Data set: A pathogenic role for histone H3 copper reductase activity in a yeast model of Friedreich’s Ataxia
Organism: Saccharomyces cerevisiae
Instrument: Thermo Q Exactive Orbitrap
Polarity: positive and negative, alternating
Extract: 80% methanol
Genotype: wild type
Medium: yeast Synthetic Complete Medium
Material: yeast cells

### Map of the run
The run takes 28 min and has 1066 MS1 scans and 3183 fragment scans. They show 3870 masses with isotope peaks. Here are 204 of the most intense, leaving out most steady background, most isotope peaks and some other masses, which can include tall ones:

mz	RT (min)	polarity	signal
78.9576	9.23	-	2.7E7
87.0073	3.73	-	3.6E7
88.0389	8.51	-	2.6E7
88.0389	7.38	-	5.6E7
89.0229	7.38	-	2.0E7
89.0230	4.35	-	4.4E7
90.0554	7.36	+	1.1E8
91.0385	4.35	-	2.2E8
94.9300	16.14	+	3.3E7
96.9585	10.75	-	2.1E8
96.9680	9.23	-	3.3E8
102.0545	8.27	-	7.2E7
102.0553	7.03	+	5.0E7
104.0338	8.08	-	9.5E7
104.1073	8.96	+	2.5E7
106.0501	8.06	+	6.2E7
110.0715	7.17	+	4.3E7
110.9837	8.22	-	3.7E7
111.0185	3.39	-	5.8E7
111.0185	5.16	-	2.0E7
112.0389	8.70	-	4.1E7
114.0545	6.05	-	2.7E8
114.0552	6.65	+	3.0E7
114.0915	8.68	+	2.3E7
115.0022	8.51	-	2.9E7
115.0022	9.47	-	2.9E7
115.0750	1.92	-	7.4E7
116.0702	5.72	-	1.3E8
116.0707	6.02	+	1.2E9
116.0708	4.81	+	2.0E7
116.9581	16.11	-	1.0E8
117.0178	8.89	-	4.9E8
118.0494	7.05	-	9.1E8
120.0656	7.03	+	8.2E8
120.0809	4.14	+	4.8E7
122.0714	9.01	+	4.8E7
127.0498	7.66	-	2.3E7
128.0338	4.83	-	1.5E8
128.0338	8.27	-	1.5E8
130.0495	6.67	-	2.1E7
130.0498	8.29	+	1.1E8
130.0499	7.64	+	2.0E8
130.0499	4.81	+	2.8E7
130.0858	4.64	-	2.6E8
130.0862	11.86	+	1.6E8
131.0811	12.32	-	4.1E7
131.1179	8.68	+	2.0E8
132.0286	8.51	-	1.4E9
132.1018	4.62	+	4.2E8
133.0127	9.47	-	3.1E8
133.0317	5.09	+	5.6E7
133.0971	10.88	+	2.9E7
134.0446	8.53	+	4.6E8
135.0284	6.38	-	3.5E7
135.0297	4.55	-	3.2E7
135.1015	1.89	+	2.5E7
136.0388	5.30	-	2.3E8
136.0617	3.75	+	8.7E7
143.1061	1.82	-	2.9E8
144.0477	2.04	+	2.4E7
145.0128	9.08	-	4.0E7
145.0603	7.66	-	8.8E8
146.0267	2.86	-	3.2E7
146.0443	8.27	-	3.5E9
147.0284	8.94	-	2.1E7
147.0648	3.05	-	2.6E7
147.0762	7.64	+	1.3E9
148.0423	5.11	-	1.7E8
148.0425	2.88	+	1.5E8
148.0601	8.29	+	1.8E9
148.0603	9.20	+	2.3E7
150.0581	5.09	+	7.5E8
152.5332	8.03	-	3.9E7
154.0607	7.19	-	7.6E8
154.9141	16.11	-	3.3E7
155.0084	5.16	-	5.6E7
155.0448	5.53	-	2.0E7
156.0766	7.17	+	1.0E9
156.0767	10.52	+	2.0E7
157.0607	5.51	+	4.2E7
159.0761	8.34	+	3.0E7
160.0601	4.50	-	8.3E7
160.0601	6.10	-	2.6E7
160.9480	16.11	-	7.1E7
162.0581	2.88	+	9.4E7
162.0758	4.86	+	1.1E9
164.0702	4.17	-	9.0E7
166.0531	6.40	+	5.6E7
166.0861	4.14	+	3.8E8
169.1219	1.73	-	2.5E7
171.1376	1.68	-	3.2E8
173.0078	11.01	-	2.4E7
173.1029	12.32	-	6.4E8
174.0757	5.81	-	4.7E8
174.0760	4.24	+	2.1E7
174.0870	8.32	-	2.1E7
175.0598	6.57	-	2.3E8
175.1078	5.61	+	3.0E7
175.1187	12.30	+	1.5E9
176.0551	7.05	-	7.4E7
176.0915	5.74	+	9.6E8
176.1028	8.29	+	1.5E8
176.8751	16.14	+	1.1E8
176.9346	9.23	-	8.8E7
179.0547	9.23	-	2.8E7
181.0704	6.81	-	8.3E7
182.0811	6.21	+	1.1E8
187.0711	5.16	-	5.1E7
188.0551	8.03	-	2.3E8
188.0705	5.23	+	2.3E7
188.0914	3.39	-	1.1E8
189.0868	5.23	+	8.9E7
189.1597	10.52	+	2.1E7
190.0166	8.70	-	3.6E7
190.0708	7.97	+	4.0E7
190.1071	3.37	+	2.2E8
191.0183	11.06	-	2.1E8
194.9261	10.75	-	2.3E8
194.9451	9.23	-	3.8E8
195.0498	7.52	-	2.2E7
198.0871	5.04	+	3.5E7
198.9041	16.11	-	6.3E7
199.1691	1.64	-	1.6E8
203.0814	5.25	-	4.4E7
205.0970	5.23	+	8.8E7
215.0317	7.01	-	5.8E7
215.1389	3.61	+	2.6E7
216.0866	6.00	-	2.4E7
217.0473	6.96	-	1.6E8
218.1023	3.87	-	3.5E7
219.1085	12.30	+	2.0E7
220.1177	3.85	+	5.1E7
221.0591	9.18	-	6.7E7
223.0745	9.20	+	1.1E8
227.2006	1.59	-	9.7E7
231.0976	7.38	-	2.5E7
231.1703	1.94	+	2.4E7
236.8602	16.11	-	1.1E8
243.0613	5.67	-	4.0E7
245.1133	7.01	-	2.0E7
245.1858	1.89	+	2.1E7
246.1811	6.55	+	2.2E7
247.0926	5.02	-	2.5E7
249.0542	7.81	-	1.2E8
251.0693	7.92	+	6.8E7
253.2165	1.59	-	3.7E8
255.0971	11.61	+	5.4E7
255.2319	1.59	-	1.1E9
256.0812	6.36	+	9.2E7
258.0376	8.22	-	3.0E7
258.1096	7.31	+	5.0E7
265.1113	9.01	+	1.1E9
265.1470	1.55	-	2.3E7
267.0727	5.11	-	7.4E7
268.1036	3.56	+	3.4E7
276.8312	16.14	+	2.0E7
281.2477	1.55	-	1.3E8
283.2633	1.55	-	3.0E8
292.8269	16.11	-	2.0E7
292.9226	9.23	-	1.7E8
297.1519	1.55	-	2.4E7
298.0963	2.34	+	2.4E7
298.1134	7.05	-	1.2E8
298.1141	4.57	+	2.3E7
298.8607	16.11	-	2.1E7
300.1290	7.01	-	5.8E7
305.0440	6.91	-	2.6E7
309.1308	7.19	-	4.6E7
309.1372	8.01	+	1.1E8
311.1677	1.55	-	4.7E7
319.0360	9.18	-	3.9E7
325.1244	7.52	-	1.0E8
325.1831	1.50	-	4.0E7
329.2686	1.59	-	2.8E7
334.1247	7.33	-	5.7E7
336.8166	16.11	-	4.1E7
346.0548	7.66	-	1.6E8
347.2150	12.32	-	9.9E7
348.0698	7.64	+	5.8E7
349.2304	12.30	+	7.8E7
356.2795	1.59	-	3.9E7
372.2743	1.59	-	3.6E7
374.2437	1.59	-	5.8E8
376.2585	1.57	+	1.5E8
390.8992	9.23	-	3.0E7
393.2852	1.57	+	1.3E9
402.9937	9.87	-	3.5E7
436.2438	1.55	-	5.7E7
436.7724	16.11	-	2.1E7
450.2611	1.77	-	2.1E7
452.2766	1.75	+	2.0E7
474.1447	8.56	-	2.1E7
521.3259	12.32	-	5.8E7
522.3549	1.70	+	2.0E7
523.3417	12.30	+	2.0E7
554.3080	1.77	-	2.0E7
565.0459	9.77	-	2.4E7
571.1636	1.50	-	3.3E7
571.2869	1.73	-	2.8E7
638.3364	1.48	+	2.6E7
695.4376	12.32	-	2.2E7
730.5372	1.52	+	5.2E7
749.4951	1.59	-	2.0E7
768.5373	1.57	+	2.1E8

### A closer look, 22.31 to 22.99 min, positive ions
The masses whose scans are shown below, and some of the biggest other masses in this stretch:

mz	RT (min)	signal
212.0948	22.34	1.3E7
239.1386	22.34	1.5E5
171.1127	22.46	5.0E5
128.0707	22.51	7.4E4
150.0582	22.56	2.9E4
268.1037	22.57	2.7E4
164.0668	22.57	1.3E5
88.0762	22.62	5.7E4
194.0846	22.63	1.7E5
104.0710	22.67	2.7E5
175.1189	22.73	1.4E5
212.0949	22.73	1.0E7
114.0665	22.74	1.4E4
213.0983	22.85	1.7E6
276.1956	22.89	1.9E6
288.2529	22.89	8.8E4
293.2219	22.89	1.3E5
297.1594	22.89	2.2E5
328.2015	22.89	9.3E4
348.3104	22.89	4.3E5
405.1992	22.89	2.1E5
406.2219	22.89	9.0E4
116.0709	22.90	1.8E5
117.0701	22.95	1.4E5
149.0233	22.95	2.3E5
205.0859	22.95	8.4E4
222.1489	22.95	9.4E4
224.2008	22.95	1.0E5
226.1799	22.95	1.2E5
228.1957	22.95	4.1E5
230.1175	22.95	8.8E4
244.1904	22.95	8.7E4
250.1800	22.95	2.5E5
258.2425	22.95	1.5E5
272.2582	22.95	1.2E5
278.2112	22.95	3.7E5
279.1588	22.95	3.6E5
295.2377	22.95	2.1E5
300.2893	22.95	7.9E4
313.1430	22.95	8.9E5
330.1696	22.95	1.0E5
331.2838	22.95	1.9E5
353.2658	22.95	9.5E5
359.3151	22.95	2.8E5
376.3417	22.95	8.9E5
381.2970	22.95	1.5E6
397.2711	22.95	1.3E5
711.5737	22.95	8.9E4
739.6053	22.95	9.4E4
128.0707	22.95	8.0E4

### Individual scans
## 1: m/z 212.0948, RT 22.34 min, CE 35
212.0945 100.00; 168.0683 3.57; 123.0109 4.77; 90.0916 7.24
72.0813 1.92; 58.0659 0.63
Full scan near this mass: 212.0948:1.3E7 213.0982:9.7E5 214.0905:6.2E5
Ion formula C7H18NO4S+; adduct and structure open. (p = 1.00). Class: Organic sulfonic acids and derivatives.
Peaks:
  58.0659 = C3H8N+
  72.0813 = C4H10N+
  90.0916 = C4H12NO+
  123.0109 = C3H7O3S+
  168.0683 = C5H14NO3S+
  212.0945 = C7H18NO4S+ precursor

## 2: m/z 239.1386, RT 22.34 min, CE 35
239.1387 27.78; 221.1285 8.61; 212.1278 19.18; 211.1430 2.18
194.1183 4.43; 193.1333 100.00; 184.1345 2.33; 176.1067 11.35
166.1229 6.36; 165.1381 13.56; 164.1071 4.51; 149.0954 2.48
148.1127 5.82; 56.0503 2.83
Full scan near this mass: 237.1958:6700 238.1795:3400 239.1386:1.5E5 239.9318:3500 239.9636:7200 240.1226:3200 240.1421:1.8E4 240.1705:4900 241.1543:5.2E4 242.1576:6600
Ion formula C12H19N2O3+; adduct and structure open. (p = 0.98). Class: Carboxylic acids and derivatives.
Peaks:
  148.1127 = C10H14N+
  164.1071 = C10H14NO+
  165.1381 = C10H17N2+
  166.1229 = C10H16NO+
  176.1067 = C11H14NO+
  193.1333 = C11H17N2O+
  194.1183 = C11H16NO2+
  212.1278 = C11H18NO3+
  221.1285 = C12H17N2O2+
  239.1387 = C12H19N2O3+ precursor
Possible structures for C12H18N2O3 [M+H]+ (probability):
  O=C(O)C1C2CNCC(C2)C2CCCC(=O)N21, p=0.04
  2-amino-6-(2-formyl-5-methylpyrrol-1-yl)hexanoic acid, Cc1ccc(C=O)n1CCCCC(N)C(=O)O (in silico), p=0.04
  O=C(O)C1CC2(CN1)CC1(CCCC1)NC2=O, p=0.03
  something else, p=0.89

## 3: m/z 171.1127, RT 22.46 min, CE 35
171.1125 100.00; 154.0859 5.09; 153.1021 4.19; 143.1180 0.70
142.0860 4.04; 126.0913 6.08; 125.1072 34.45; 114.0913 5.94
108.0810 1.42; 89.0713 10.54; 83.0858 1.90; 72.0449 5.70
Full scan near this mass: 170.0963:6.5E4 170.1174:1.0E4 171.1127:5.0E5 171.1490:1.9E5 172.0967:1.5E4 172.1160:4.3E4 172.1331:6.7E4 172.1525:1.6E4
Ion formula C8H15N2O2+; adduct and structure open. (p = 0.99).
Peaks:
  72.0449 = C3H6NO+
  83.0858 = C6H11+
  89.0713 = C3H9N2O+
  108.0810 = C7H10N+
  114.0913 = C6H12NO+
  125.1072 = C7H13N2+
  126.0913 = C7H12NO+
  142.0860 = C7H12NO2+
  153.1021 = C8H13N2O+
  154.0859 = C8H12NO2+
  171.1125 = C8H15N2O2+ precursor

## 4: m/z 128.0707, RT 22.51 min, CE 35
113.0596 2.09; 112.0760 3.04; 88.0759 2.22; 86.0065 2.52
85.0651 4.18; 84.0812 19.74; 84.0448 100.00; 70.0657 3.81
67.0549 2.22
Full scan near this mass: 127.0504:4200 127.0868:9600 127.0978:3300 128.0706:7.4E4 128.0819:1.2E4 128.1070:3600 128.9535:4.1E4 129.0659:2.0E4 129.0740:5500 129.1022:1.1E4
Ion formula C6H10NO2+; adduct and structure open. (p = 0.99).
Peaks:
  84.0448 = C4H6NO+
  84.0812 = C5H10N+
  85.0651 = C5H9O+

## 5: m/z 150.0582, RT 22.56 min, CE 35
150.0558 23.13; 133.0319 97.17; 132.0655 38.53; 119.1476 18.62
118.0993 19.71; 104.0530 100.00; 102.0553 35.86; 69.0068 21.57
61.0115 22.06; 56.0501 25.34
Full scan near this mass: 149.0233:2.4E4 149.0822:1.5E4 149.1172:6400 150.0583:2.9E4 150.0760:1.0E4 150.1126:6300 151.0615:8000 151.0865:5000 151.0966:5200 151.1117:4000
Precursor loses NH3 to 133.0319, CH2O2 to 104.0530, CH4S to 102.0553. By mass alone: 102.0553 C4H8NO2+, 56.0501 C3H6N+. No confident formula. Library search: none.

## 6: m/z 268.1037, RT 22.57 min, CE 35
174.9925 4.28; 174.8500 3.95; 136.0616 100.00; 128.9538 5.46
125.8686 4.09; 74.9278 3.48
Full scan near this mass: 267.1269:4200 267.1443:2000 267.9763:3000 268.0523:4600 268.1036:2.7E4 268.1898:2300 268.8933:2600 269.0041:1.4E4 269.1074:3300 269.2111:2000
Ion formula C10H14N5O4+; adduct and structure open. (p = 0.99).
Peaks:
  136.0616 = C5H6N5+
Possible structures for C10H13N5O4 [M+H]+ (probability):
  Adenosine, Nc1ncnc2c1ncn2C1OC(CO)C(O)C1O, p=0.05
  2-(hydroxymethyl)-5-(2-imino-1H-purin-9-yl)oxolane-3,4-diol, N=c1nc2c(c[nH]1)ncn2C1OC(CO)C(O)C1O, p=0.05
  Nc1nncc2c1ncn2C1OC(CO)C(O)C1O, p=0.03
  something else, p=0.87

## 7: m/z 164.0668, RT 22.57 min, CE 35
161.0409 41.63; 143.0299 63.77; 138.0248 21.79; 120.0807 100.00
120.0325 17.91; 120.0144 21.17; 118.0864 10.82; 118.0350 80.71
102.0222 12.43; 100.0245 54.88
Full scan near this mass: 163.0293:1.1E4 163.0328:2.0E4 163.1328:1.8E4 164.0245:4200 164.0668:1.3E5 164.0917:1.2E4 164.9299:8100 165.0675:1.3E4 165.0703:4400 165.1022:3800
No confident formula. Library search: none.

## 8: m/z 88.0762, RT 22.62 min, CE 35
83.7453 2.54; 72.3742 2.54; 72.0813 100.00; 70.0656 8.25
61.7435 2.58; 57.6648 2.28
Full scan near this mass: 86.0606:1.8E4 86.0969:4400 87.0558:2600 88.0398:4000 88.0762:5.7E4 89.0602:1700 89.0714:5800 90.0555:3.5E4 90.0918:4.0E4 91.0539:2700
Ion formula C4H10NO+; adduct and structure open.

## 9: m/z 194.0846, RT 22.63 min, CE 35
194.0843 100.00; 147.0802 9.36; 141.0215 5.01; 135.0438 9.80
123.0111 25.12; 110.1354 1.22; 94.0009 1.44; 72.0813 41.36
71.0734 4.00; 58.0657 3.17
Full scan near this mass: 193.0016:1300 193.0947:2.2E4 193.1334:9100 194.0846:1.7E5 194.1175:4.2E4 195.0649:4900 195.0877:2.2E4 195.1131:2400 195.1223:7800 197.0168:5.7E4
Tentatively 3-[2-hydroxypropyl(methyl)amino]propane-1-sulfonic acid, CC(O)CN(C)CCCS(=O)(=O)O or a related isomer (C7H17NO4S, [M+H-H2O]+). (p = 0.50).
Peaks:
  58.0657 = C3H8N+
  72.0813 = C4H10N+
  123.0111 = C3H7O3S+
  194.0843 = C7H16NO3S+ precursor
Possible structures for C7H17NO4S [M+H-H2O]+ (probability):
  3-[2-hydroxypropyl(methyl)amino]propane-1-sulfonic acid, CC(O)CN(C)CCCS(=O)(=O)O, p=0.27
  C[N+](C)(CCO)CCCS(=O)(=O)[O-], p=0.03
  something else, p=0.70

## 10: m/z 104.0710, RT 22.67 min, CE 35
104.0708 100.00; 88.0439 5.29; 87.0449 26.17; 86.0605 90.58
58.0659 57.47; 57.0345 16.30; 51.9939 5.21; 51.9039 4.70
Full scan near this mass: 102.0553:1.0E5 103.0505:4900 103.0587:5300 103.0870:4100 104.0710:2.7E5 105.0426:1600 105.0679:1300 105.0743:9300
[M+H]+ of C4H9NO2; best candidate, uncertain: 3-aminoisobutanoic acid, CC(CN)C(=O)O. (p = 0.67).
Peaks:
  57.0345 = C3H5O+
  58.0659 = C3H8N+
  86.0605 = C4H8NO+
  87.0449 = C4H7O2+
  104.0708 = C4H10NO2+ precursor
Possible structures for C4H9NO2 [M+H]+ (probability):
  3-aminoisobutanoic acid, CC(CN)C(=O)O, p=0.67
  something else, p=0.33

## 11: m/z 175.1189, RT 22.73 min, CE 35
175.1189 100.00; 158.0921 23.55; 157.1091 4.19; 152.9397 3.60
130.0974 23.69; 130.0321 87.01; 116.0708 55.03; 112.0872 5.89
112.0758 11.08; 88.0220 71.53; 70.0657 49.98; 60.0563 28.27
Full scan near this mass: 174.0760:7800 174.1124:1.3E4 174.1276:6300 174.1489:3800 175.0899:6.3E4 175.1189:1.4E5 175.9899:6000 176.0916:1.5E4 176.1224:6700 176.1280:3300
Ion formula C6H15N4O2+; adduct and structure open. (p = 1.00).
Peaks:
  70.0657 = C4H8N+
  112.0872 = C5H10N3+
  116.0708 = C5H10NO2+
  130.0974 = C5H12N3O+
  157.1091 = C6H13N4O+
  158.0921 = C6H12N3O2+
  175.1189 = C6H15N4O2+ precursor

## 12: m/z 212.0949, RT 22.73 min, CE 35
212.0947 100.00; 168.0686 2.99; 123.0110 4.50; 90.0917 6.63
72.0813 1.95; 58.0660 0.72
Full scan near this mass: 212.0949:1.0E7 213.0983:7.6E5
Ion formula C7H18NO4S+; adduct and structure open. (p = 1.00). Class: Organic sulfonic acids and derivatives.
Peaks:
  58.0660 = C3H8N+
  72.0813 = C4H10N+
  90.0917 = C4H12NO+
  123.0110 = C3H7O3S+
  168.0686 = C5H14NO3S+
  212.0947 = C7H18NO4S+ precursor

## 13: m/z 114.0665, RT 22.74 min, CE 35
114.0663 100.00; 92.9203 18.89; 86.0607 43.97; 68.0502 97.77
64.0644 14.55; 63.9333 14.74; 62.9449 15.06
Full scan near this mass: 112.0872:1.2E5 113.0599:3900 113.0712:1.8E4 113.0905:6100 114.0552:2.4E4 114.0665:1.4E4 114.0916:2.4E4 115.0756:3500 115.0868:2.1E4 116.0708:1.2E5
Ion formula probably C4H8N3O+. The spectrum may be mixed.

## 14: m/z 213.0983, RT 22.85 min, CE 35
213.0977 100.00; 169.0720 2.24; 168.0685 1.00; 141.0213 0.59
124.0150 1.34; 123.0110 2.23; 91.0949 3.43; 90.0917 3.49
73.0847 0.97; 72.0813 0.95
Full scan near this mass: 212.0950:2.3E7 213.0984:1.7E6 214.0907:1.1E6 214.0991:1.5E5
Ion formula C7H18NO4S+; adduct and structure open. (p = 0.98) Class: Organic sulfonic acids and derivatives. What was isolated is the M+1 isotope of that ion.

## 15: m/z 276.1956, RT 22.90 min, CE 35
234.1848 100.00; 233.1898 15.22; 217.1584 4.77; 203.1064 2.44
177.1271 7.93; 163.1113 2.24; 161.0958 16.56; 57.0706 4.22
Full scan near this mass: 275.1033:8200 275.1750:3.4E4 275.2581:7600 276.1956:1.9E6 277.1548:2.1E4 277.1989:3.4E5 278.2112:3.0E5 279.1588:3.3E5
Ion formula C17H26NO2+; adduct and structure open. (p = 0.93).
Peaks:
  57.0706 = C4H9+
  161.0958 = C11H13O+
  177.1271 = C12H17O+
  217.1584 = C15H21O+
  233.1898 = C16H25O+
  234.1848 = C15H24NO+
Possible structures for C17H25NO2 [M+H]+ (probability):
  CC(C)(C)c1cc(C2CC(=O)N2)cc(C(C)(C)C)c1O (in silico), p=0.10
  3-(3,5-ditert-butyl-2-hydroxyphenyl)prop-2-enamide, CC(C)(C)c1cc(C=CC(N)=O)c(O)c(C(C)(C)C)c1, p=0.03
  something else, p=0.87

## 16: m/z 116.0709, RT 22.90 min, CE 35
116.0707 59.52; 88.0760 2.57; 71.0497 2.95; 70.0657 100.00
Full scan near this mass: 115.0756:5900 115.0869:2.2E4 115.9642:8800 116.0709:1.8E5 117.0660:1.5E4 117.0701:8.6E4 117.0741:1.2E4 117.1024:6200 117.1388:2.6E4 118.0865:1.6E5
Ion formula C5H10NO2+; adduct and structure open. (p = 1.00).
Peaks:
  70.0657 = C4H8N+
  116.0707 = C5H10NO2+ precursor
Possible structures for C5H9NO2 [M+H]+ (probability):
  Proline, O=C(O)C1CCCN1, p=0.27
  something else, p=0.73

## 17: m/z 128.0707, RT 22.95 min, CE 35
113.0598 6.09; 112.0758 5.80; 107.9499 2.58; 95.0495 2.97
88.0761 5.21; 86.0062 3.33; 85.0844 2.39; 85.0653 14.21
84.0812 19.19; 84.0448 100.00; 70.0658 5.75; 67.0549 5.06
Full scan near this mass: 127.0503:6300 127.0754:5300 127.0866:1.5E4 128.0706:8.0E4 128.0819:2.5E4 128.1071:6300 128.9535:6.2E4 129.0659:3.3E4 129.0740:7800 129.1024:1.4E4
Ion formula C6H10NO2+; adduct and structure open. (p = 0.99).
Peaks:
  67.0549 = C5H7+
  70.0658 = C4H8N+
  84.0448 = C4H6NO+
  84.0812 = C5H10N+
  85.0653 = C5H9O+

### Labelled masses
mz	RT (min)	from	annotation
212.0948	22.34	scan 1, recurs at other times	C7H18NO4S+ (perhaps background, or a peak's tail)
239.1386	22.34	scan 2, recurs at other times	C12H19N2O3+ (perhaps background, or a peak's tail)
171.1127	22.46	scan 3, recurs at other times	C8H15N2O2+ (perhaps background, or a peak's tail)
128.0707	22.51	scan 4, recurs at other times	C6H10NO2+ (perhaps background, or a peak's tail)
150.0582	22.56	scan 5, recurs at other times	no label (perhaps background, or a peak's tail)
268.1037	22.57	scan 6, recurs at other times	C10H14N5O4+ (perhaps background, or a peak's tail)
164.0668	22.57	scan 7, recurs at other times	no label (perhaps background, or a peak's tail)
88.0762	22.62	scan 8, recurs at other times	probably C4H10NO+ (perhaps background, or a peak's tail)
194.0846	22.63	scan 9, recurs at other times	tentatively 3-[2-hydroxypropyl(methyl)amino]propane-1-sulfonic acid or an isomer, C7H17NO4S [M+H-H2O]+, usually a lab contaminant (perhaps background, or a peak's tail)
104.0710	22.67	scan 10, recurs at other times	tentatively 3-aminoisobutanoic acid, C4H9NO2 [M+H]+ (perhaps background, or a peak's tail)
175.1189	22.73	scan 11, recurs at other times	C6H15N4O2+ (perhaps background, or a peak's tail)
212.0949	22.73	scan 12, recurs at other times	C7H18NO4S+ (perhaps background, or a peak's tail)
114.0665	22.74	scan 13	tentatively C4H8N3O+ (the spectrum may be mixed)
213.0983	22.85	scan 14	perhaps an isotope peak of C7H18NO4S+
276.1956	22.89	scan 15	C17H26NO2+
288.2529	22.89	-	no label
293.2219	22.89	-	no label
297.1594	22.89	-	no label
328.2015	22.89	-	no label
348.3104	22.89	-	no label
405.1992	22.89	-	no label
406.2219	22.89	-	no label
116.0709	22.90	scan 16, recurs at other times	C5H10NO2+ (perhaps background, or a peak's tail)
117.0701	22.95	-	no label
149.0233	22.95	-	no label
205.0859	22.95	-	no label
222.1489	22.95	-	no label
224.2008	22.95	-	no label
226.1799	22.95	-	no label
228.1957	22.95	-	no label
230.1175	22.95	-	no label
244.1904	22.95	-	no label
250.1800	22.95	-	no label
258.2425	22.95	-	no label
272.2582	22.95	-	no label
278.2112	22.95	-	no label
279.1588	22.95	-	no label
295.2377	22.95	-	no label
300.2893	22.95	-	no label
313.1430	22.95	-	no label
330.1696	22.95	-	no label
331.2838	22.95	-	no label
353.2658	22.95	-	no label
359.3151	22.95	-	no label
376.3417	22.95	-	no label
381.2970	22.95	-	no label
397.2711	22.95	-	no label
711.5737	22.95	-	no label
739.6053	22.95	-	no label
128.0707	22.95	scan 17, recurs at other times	C6H10NO2+ (perhaps background, or a peak's tail)